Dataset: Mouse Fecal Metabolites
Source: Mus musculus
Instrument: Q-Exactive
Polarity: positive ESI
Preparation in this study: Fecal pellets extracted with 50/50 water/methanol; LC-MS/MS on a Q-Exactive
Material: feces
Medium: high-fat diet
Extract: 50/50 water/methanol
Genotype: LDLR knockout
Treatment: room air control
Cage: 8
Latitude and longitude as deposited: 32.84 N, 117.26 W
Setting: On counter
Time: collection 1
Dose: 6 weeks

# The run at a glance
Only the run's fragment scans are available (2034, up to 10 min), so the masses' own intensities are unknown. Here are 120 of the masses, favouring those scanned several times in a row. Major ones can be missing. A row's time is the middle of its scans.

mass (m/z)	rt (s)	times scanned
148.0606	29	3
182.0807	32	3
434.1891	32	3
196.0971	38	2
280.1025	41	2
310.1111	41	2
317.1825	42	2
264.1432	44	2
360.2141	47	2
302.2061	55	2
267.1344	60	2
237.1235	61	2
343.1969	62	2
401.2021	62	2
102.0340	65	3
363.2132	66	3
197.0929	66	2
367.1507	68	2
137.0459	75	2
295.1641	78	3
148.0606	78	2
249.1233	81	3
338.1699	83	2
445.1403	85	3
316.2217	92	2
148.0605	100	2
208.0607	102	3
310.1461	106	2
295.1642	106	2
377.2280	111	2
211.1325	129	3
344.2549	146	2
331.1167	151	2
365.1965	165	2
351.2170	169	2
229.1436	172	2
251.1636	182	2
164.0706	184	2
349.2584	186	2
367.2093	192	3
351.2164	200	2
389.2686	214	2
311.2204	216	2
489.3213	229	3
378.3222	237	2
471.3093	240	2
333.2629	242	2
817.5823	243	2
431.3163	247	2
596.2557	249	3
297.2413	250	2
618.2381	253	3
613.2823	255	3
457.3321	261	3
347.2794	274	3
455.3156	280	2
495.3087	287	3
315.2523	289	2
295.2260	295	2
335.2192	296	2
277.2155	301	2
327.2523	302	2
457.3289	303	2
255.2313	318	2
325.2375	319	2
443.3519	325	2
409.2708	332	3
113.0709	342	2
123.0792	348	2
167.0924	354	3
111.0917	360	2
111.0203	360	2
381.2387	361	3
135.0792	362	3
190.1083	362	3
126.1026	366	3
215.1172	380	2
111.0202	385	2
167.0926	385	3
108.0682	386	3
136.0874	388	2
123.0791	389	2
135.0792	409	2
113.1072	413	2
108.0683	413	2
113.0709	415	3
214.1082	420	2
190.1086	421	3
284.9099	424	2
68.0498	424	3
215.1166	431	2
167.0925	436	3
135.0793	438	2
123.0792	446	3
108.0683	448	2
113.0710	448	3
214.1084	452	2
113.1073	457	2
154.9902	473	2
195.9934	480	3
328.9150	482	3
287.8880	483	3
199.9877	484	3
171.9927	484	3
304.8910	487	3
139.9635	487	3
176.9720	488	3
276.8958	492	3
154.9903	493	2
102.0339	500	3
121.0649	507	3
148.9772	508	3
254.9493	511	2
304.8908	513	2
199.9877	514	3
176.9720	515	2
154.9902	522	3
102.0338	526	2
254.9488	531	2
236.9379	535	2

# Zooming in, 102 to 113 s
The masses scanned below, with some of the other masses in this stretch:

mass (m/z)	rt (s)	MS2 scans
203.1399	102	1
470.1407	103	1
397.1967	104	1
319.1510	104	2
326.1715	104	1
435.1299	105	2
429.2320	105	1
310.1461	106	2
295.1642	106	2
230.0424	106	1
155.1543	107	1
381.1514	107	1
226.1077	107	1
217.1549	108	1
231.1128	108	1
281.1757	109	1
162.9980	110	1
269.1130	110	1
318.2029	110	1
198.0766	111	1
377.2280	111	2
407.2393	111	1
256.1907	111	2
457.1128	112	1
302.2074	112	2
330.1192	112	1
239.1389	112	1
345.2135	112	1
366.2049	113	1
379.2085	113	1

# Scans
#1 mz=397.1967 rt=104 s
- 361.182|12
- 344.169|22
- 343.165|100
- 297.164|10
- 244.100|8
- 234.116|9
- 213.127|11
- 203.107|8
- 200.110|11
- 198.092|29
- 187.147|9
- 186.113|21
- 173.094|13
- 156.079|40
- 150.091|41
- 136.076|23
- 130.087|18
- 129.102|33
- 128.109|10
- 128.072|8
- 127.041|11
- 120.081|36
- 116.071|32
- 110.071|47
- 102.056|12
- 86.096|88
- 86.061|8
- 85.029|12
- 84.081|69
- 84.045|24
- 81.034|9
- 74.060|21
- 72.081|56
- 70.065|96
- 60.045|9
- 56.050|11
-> Likely formula C19H28N2O7 ([M+H]+, ion C19H29N2O7+).
Fragment ions:
- 343.165: C19H23N2O4+ (3 H2O lost)
- 297.164: C11H25N2O7+
- 213.127: C15H17O+
- 203.107: C13H15O2+
- 198.092: C13H12NO+
- 187.147: C14H19+
- 186.113: C9H16NO3+
- 150.091: C9H12NO+
- 136.076: C8H10NO+
- 130.087: C6H12NO2+
- 129.102: C6H13N2O+
- 120.081: C8H10N+
- 116.071: C5H10NO2+
- 102.056: C4H8NO2+
- 86.096: C5H12N+
- 86.061: C4H8NO+
- 85.029: C4H5O2+
- 84.081: C5H10N+
- 84.045: C4H6NO+
- 81.034: C5H5O+
- 74.060: C3H8NO+
- 72.081: C4H10N+
- 70.065: C4H8N+
- 60.045: C2H6NO+
- 56.050: C3H6N+

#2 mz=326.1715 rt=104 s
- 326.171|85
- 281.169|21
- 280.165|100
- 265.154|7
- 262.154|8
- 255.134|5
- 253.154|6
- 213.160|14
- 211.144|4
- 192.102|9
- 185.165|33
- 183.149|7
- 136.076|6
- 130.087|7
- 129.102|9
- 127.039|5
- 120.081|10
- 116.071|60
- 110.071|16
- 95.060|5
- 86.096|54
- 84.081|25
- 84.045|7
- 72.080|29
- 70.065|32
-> Likely formula C15H23N3O5 ([M+H]+, ion C15H24N3O5+).
Fragment ions:
- 326.171: C15H24N3O5+ (precursor)
- 280.165: C14H22N3O3+ (CH2O2 lost)
- 265.154: C14H21N2O3+ (CH3NO2 lost)
- 262.154: C14H20N3O2+ (CH2O2 + H2O lost)
- 255.134: C12H19N2O4+ (C3H5NO lost)
- 253.154: C13H21N2O3+ (C2H3NO2 lost)
- 213.160: C11H21N2O2+
- 211.144: C11H19N2O2+
- 192.102: C11H14NO2+
- 185.165: C10H21N2O+
- 183.149: C10H19N2O+
- 136.076: C8H10NO+
- 130.087: C6H12NO2+
- 129.102: C6H13N2O+
- 127.039: C6H7O3+
- 120.081: C8H10N+
- 116.071: C5H10NO2+
- 110.071: C5H8N3+
- 95.060: C5H7N2+
- 86.096: C5H12N+
- 84.081: C5H10N+
- 84.045: C4H6NO+
- 72.080: C4H10N+
- 70.065: C4H8N+

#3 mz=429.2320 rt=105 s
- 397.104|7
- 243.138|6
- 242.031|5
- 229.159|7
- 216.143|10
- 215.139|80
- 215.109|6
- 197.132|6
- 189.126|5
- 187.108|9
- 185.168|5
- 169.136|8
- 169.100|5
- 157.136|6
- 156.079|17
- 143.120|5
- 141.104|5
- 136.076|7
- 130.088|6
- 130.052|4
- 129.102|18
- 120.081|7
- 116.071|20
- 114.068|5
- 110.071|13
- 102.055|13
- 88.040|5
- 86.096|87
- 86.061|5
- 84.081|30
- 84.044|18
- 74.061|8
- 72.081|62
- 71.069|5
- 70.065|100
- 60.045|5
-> Likely formula C19H32N4O7 ([M+H]+, ion C19H33N4O7+).
Fragment ions:
- 243.138: C16H19O2+
- 242.031: C9H8NO7+
- 229.159: C16H21O+
- 215.139: C10H19N2O3+
- 197.132: C15H17+
- 187.108: C8H15N2O3+
- 136.076: C8H10NO+
- 129.102: C6H13N2O+
- 120.081: C8H10N+
- 116.071: C5H10NO2+
- 110.071: C5H8N3+
- 102.055: C4H8NO2+
- 88.040: C3H6NO2+
- 86.096: C5H12N+
- 86.061: C4H8NO+
- 84.081: C5H10N+
- 84.044: C4H6NO+
- 74.061: C3H8NO+
- 72.081: C4H10N+
- 70.065: C4H8N+
- 60.045: C2H6NO+

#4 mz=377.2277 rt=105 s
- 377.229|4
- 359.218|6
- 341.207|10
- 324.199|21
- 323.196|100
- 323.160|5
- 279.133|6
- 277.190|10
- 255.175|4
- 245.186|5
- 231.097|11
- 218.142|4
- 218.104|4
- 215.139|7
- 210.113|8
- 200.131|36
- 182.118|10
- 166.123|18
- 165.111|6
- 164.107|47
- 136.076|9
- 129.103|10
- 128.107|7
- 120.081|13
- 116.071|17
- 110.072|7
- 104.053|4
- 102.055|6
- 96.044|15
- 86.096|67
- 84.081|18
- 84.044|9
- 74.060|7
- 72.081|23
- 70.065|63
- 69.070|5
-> Likely formula C17H32N2O7 ([M+H]+, ion C17H33N2O7+).
Fragment ions:
- 377.229: C17H33N2O7+ (precursor)
- 359.218: C17H31N2O6+ (H2O lost)
- 341.207: C17H29N2O5+ (2 H2O lost)
- 323.196: C17H27N2O4+ (3 H2O lost)
- 279.133: C14H19N2O4+
- 277.190: C16H25N2O2+
- 245.186: C12H25N2O3+
- 231.097: C9H15N2O5+
- 218.104: C9H16NO5+
- 215.139: C10H19N2O3+
- 182.118: C10H16NO2+
- 166.123: C10H16NO+
- 164.107: C10H14NO+
- 136.076: C8H10NO+
- 129.103: C6H13N2O+
- 128.107: C7H14NO+
- 120.081: C8H10N+
- 116.071: C5H10NO2+
- 102.055: C4H8NO2+
- 96.044: C5H6NO+
- 86.096: C5H12N+
- 84.081: C5H10N+
- 84.044: C4H6NO+
- 74.060: C3H8NO+
- 72.081: C4H10N+
- 70.065: C4H8N+
- 69.070: C5H9+

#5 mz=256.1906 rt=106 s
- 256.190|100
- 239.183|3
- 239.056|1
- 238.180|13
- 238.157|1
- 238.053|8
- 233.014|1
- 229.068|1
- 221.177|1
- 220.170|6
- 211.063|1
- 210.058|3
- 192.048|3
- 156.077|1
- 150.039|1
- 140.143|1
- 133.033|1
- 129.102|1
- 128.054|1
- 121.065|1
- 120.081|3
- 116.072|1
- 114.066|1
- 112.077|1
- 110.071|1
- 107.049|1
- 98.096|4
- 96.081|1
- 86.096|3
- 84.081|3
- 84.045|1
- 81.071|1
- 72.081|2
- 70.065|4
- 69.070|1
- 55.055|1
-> Likely formula C14H25NO3 ([M+H]+, ion C14H26NO3+).
Fragment ions:
- 256.190: C14H26NO3+ (precursor)
- 238.180: C14H24NO2+ (H2O lost)
- 220.170: C14H22NO+ (2 H2O lost)
- 140.143: C9H18N+
- 121.065: C8H9O+
- 120.081: C8H10N+
- 116.072: C5H10NO2+
- 112.077: C6H10NO+
- 107.049: C7H7O+
- 98.096: C6H12N+
- 96.081: C6H10N+
- 86.096: C5H12N+
- 84.081: C5H10N+
- 84.045: C4H6NO+
- 81.071: C6H9+
- 72.081: C4H10N+
- 70.065: C4H8N+
- 69.070: C5H9+
- 55.055: C4H7+

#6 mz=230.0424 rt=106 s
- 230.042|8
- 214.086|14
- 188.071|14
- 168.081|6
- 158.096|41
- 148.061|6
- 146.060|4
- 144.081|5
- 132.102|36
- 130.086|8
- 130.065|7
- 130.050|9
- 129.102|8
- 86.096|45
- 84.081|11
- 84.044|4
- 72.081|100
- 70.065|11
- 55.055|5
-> Composition C10H9NNaO4+; not identified further. Another ion of the same compound would help confirm this. Much of the strong signal is not assigned to this ion.

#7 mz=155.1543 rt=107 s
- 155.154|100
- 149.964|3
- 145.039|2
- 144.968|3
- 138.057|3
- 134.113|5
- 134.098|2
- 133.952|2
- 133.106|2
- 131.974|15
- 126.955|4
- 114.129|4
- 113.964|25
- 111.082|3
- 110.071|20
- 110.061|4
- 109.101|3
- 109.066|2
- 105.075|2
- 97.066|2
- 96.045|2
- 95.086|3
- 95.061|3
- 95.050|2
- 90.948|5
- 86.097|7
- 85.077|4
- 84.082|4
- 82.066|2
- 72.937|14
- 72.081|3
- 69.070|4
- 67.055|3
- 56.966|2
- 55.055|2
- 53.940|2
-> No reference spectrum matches. No confident formula. Low-mass fragments fit 109.101 C8H13+, 95.086 C7H11+, 86.097 C5H12N+, 85.077 C4H9N2+, 84.082 C5H10N+, 82.066 C5H8N+, 72.081 C4H10N+, 69.070 C5H9+, 67.055 C5H7+, 55.055 C4H7+. Commonly read as 86.097 (leucine or isoleucine immonium), 84.082 (lysine or pipecolate immonium), though other structures fit.

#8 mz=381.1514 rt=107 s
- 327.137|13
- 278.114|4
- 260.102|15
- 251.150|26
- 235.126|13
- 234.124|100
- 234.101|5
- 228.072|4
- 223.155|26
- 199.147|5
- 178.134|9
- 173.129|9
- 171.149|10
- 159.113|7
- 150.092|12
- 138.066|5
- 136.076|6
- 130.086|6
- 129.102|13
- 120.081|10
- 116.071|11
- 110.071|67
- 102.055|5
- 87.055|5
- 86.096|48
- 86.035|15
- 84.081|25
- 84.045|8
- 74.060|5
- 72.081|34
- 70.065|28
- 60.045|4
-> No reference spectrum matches. No confident formula. Low-mass fragments fit 120.081 C8H10N+, 116.071 C5H10NO2+, 102.055 C4H8NO2+, 86.096 C5H12N+, 84.081 C5H10N+, 84.045 C4H6NO+, 72.081 C4H10N+, 70.065 C4H8N+. Commonly read as 86.096 (leucine or isoleucine immonium), 84.081 (lysine or pipecolate immonium), 70.065 (proline immonium), though other structures fit.

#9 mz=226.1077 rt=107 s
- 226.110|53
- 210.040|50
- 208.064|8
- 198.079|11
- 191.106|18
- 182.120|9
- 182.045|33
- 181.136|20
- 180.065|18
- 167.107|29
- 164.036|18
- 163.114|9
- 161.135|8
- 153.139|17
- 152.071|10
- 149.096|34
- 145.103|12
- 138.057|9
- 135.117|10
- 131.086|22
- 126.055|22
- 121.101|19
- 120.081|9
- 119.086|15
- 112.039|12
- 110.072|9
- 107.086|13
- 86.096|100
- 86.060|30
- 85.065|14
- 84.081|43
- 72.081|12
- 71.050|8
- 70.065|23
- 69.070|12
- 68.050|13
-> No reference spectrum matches. No confident formula. Losses from the precursor: C2H6O to 180.065. Low-mass fragments fit 121.101 C9H13+, 120.081 C8H10N+, 119.086 C9H11+, 112.039 C5H6NO2+, 107.086 C8H11+, 86.096 C5H12N+, 86.060 C4H8NO+, 84.081 C5H10N+, 72.081 C4H10N+, 71.050 C4H7O+, 70.065 C4H8N+, 69.070 C5H9+, 68.050 C4H6N+. Commonly read as 86.096 (leucine or isoleucine immonium), 84.081 (lysine or pipecolate immonium), 70.065 (proline immonium), though other structures fit.

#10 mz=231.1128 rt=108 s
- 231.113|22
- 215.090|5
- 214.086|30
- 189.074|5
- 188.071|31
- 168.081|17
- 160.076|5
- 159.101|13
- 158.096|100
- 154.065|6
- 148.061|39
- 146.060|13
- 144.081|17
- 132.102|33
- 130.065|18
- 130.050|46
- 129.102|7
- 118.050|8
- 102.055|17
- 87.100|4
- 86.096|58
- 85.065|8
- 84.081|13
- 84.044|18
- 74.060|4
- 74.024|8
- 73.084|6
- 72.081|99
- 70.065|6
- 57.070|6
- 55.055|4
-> Likely Tetrahydroharman-3-carboxylic acid, CC1NC(C(=O)O)Cc2c1[nH]c1ccccc21 (C13H14N2O2, [M+H]+). Likely class: Harmala alkaloids.
Fragment ions:
- 231.113: C13H15N2O2+ (precursor)
- 214.086: C13H12NO2+ (NH3 lost)
- 188.071: C11H10NO2+ (C2H5N lost)
- 168.081: C12H10N+ (CH5NO2 lost)
- 160.076: C10H10NO+ (C3H5NO lost)
- 158.096: C11H12N+ (C2H3NO2 lost)
- 154.065: C11H8N+ (C2H7NO2 lost)
- 146.060: C9H8NO+ (C4H7NO lost)
- 144.081: C10H10N+ (C3H5NO2 lost)
- 130.065: C9H8N+ indolylmethyl (quinolinium)
- 102.055: C4H8NO2+
- 85.065: C5H9O+
- 84.081: C5H10N+
- 84.044: C4H6NO+
- 74.060: C3H8NO+
- 74.024: C2H4NO2+
- 72.081: C4H10N+
- 70.065: C4H8N+
- 57.070: C4H9+
- 55.055: C4H7+
Structure candidates for C13H14N2O2 [M+H]+, most likely first:
- Tetrahydroharman-3-carboxylic acid, CC1NC(C(=O)O)Cc2c1[nH]c1ccccc21: 87%
- other: 13%

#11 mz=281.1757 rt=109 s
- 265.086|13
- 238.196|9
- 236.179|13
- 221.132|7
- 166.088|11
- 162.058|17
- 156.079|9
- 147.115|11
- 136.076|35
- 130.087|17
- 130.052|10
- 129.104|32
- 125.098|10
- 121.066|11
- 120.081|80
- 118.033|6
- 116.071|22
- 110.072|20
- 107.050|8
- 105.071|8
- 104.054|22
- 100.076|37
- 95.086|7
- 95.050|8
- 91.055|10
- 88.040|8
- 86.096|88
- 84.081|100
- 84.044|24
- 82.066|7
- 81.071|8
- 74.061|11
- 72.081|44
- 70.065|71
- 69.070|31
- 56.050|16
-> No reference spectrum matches. Formula candidates: C17H21N4+, score 0.44. Low-mass fragments fit 120.081 C8H10N+, 116.071 C5H10NO2+, 107.050 C7H7O+, 105.071 C8H9+, 95.086 C7H11+, 95.050 C6H7O+, 91.055 C7H7+, 88.040 C3H6NO2+, 86.096 C5H12N+, 84.081 C5H10N+, 82.066 C5H8N+, 81.071 C6H9+, 74.061 C3H8NO+, 72.081 C4H10N+, 70.065 C4H8N+, 69.070 C5H9+, 56.050 C3H6N+. Commonly read as 120.081 (phenylalanine immonium), 86.096 (leucine or isoleucine immonium), 84.081 (lysine or pipecolate immonium), though other structures fit.

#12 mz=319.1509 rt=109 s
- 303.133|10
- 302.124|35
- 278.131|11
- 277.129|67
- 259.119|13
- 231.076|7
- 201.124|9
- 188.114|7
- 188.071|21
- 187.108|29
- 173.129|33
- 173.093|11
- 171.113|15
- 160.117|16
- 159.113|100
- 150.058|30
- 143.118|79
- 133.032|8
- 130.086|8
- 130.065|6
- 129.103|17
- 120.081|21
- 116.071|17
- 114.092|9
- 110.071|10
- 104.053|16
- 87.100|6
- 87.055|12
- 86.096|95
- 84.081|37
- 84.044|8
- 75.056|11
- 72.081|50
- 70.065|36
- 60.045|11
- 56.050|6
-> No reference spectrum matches. Formula candidates: C13H23N2O7+, score 0.70; C14H19N6O3+, score 0.29. Assuming C13H23N2O7+: peaks explained: 302.124 C13H20NO7+, 277.129 C12H21O7+, 259.119 C12H19O6+, 231.076 C12H11N2O3+, 201.124 C9H17N2O3+, 188.071 C11H10NO2+, 187.108 C8H15N2O3+, 173.129 C8H17N2O2+, 173.093 C7H13N2O3+, 171.113 C8H15N2O2+, 159.113 C7H15N2O2+, 143.118 C7H15N2O+, 130.086 C6H12NO2+, 130.065 C9H8N+, 129.103 C6H13N2O+, 120.081 C8H10N+, 116.071 C5H10NO2+, 114.092 C6H12NO+, 87.055 C3H7N2O+, 86.096 C5H12N+, 84.081 C5H10N+, 84.044 C4H6NO+, 75.056 C2H7N2O+, 72.081 C4H10N+, 70.065 C4H8N+, 60.045 C2H6NO+, 56.050 C3H6N+. Losses from the precursor: NH3 to 302.124, C5H8O4 to 187.108, C6H8O6 to 143.118, C8H13NO5 to 116.071.

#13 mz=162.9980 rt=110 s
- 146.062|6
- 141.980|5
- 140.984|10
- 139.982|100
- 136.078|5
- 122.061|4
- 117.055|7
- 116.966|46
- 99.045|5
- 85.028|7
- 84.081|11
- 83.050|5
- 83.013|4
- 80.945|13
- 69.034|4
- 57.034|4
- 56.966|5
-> Reads as inorganic or metal-containing ion.

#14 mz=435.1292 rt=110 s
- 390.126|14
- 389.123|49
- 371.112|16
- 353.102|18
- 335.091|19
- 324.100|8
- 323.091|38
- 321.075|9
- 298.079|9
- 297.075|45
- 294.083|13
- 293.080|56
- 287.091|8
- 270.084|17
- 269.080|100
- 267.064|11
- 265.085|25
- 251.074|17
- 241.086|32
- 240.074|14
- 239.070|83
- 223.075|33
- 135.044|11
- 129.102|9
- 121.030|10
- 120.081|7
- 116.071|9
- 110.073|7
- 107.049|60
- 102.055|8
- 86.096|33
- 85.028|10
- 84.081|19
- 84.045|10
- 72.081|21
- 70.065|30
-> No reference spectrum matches. Formula candidates: C22H19N4O6+, score 0.17. Losses from the precursor: CH2O2 to 389.123, CH2O2 + H2O to 371.112. Low-mass fragments fit 120.081 C8H10N+, 116.071 C5H10NO2+, 102.055 C4H8NO2+, 86.096 C5H12N+, 85.028 C4H5O2+, 84.081 C5H10N+, 84.045 C4H6NO+, 72.081 C4H10N+, 70.065 C4H8N+. Commonly read as 86.096 (leucine or isoleucine immonium), 84.081 (lysine or pipecolate immonium), 70.065 (proline immonium), though other structures fit.

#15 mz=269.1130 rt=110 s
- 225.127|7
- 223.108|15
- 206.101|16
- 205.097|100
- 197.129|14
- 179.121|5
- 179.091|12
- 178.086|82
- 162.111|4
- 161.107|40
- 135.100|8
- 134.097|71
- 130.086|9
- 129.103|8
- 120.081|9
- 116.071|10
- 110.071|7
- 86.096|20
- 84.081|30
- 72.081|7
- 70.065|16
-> Likely formula C12H16N2O5 ([M+H]+, ion C12H17N2O5+). Likely class: Carboxylic acids and derivatives.
Fragment ions:
- 223.108: C11H15N2O3+ (CH2O2 lost)
- 205.097: C11H13N2O2+ (CH2O2 + H2O lost)
- 197.129: C10H17N2O2+ (C2O3 lost)
- 178.086: C10H12NO2+ (C2H5NO3 lost)
- 161.107: C10H13N2+
- 134.097: C9H12N+
- 130.086: C6H12NO2+
- 129.103: C6H13N2O+
- 120.081: C8H10N+
- 116.071: C5H10NO2+
- 86.096: C5H12N+
- 84.081: C5H10N+
- 72.081: C4H10N+
- 70.065: C4H8N+
Structure candidates for C12H16N2O5 [M+H]+, most likely first:
- NC(CCCCn1c(C=O)ccc1C(=O)O)C(=O)O (in silico): 18%
- other: 82%

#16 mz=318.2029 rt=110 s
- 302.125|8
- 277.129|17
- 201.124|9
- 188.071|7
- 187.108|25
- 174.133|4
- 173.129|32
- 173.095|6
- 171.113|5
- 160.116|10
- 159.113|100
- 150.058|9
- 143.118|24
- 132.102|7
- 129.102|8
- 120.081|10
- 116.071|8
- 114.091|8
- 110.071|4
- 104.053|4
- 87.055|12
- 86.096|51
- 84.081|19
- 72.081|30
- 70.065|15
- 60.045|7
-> Likely formula C14H27N3O5 ([M+H]+, ion C14H28N3O5+). Likely class: Carboxylic acids and derivatives.
Fragment ions:
- 201.124: C9H17N2O3+
- 187.108: C8H15N2O3+
- 173.129: C8H17N2O2+
- 171.113: C8H15N2O2+
- 159.113: C7H15N2O2+
- 143.118: C7H15N2O+
- 132.102: C6H14NO2+
- 129.102: C6H13N2O+
- 120.081: C8H10N+
- 116.071: C5H10NO2+
- 114.091: C6H12NO+
- 110.071: C5H8N3+
- 87.055: C3H7N2O+
- 86.096: C5H12N+
- 84.081: C5H10N+
- 72.081: C4H10N+
- 70.065: C4H8N+
- 60.045: C2H6NO+
Structure candidates for C14H27N3O5 [M+H]+, most likely first:
- Ser-Val-Ile, CCC(C)C(NC(=O)C(NC(=O)C(N)CO)C(C)C)C(=O)O: 20%
- Ser-Val-Leu, CC(C)CC(NC(=O)C(NC(=O)C(N)CO)C(C)C)C(=O)O: 15%
- Ser-Leu-Val, CC(C)CC(NC(=O)C(N)CO)C(=O)NC(C(=O)O)C(C)C: 7%
- other: 58%

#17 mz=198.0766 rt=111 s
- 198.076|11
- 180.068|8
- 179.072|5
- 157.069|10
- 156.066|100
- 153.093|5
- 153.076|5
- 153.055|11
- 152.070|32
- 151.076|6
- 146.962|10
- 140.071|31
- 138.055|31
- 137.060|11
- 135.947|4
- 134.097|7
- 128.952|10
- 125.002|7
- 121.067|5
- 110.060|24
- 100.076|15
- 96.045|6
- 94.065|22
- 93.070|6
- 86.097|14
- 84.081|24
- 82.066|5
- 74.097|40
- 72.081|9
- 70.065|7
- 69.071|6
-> Likely formula C9H11NO4 ([M+H]+, ion C9H12NO4+).
Fragment ions:
- 198.076: C9H12NO4+ (precursor)
- 156.066: C7H10NO3+ (C2H2O lost)
- 153.055: C8H9O3+ (CH3NO lost)
- 152.070: C8H10NO2+ (CH2O2 lost)
- 140.071: C7H10NO2+ (C2H2O2 lost)
- 138.055: C7H8NO2+ (C2H4O2 lost)
- 137.060: C8H9O2+ (CH3NO2 lost)
- 110.060: C6H8NO+ (C3H4O3 lost)
- 100.076: C5H10NO+ (C4H2O3 lost)
- 96.045: C5H6NO+
- 94.065: C6H8N+
- 93.070: C7H9+
- 84.081: C5H10N+
- 82.066: C5H8N+
- 70.065: C4H8N+
- 69.071: C5H9+

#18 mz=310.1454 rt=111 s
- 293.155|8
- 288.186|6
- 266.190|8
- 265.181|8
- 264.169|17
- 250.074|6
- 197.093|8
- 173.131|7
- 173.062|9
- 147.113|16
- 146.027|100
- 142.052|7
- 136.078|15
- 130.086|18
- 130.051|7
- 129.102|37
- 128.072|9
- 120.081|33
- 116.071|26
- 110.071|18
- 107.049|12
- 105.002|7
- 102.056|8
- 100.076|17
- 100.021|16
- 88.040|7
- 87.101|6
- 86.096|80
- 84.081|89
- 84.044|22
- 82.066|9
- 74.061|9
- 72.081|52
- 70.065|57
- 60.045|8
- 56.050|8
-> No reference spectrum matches. No confident formula. Low-mass fragments fit 120.081 C8H10N+, 116.071 C5H10NO2+, 102.056 C4H8NO2+, 88.040 C3H6NO2+, 86.096 C5H12N+, 84.081 C5H10N+, 84.044 C4H6NO+, 82.066 C5H8N+, 74.061 C3H8NO+, 72.081 C4H10N+, 70.065 C4H8N+, 60.045 C2H6NO+, 56.050 C3H6N+. Commonly read as 120.081 (phenylalanine immonium), 86.096 (leucine or isoleucine immonium), 84.081 (lysine or pipecolate immonium), though other structures fit.

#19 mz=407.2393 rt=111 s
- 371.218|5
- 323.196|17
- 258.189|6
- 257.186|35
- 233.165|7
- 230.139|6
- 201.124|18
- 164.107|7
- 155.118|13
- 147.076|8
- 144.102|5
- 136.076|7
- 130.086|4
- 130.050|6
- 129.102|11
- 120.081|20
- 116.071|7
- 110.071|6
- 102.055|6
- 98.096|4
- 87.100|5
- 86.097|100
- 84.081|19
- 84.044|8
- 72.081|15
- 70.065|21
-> Tentative composition C19H31N6O4+. Another ion of the same compound would help confirm this.
Fragment ions:
- 371.218: C19H27N6O2+ (2 H2O lost)
- 257.186: C13H25N2O3+
- 233.165: C14H21N2O+
- 201.124: C9H17N2O3+
- 164.107: C10H14NO+
- 155.118: C8H15N2O+
- 147.076: C5H11N2O3+
- 144.102: C7H14NO2+
- 136.076: C8H10NO+
- 130.086: C6H12NO2+
- 130.050: C5H8NO3+
- 129.102: C6H13N2O+
- 120.081: C8H10N+
- 116.071: C5H10NO2+
- 110.071: C5H8N3+
- 102.055: C4H8NO2+
- 98.096: C6H12N+
- 86.097: C5H12N+
- 84.081: C5H10N+
- 84.044: C4H6NO+
- 72.081: C4H10N+
- 70.065: C4H8N+

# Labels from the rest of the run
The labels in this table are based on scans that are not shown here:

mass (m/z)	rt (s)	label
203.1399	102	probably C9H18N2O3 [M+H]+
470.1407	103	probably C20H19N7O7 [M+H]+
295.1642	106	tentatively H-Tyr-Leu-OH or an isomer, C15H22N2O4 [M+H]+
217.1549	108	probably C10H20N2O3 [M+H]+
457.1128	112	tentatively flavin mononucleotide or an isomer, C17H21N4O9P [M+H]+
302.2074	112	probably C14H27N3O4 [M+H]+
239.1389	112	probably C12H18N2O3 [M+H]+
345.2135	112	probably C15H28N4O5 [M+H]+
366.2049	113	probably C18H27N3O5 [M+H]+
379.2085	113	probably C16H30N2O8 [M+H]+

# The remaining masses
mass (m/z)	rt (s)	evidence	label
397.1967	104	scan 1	probably C19H28N2O7 [M+H]+
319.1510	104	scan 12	unlabelled
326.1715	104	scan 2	probably C15H23N3O5 [M+H]+
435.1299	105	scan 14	unlabelled
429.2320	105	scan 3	probably C19H32N4O7 [M+H]+
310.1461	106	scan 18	unlabelled
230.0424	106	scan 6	probably C10H9NNaO4+ (the spectrum may be mixed)
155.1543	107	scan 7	unlabelled
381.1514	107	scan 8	unlabelled
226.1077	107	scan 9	unlabelled
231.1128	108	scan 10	likely Tetrahydroharman-3-carboxylic acid, C13H14N2O2 [M+H]+
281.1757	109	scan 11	unlabelled
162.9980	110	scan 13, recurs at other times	probably an inorganic or metal-containing ion (perhaps background, or a peak's tail)
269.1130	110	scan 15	probably C12H16N2O5 [M+H]+
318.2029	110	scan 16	probably C14H27N3O5 [M+H]+
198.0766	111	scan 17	probably C9H11NO4 [M+H]+
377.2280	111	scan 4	probably C17H32N2O7 [M+H]+
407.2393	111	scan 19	tentatively C19H31N6O4+
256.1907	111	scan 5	probably C14H25NO3 [M+H]+
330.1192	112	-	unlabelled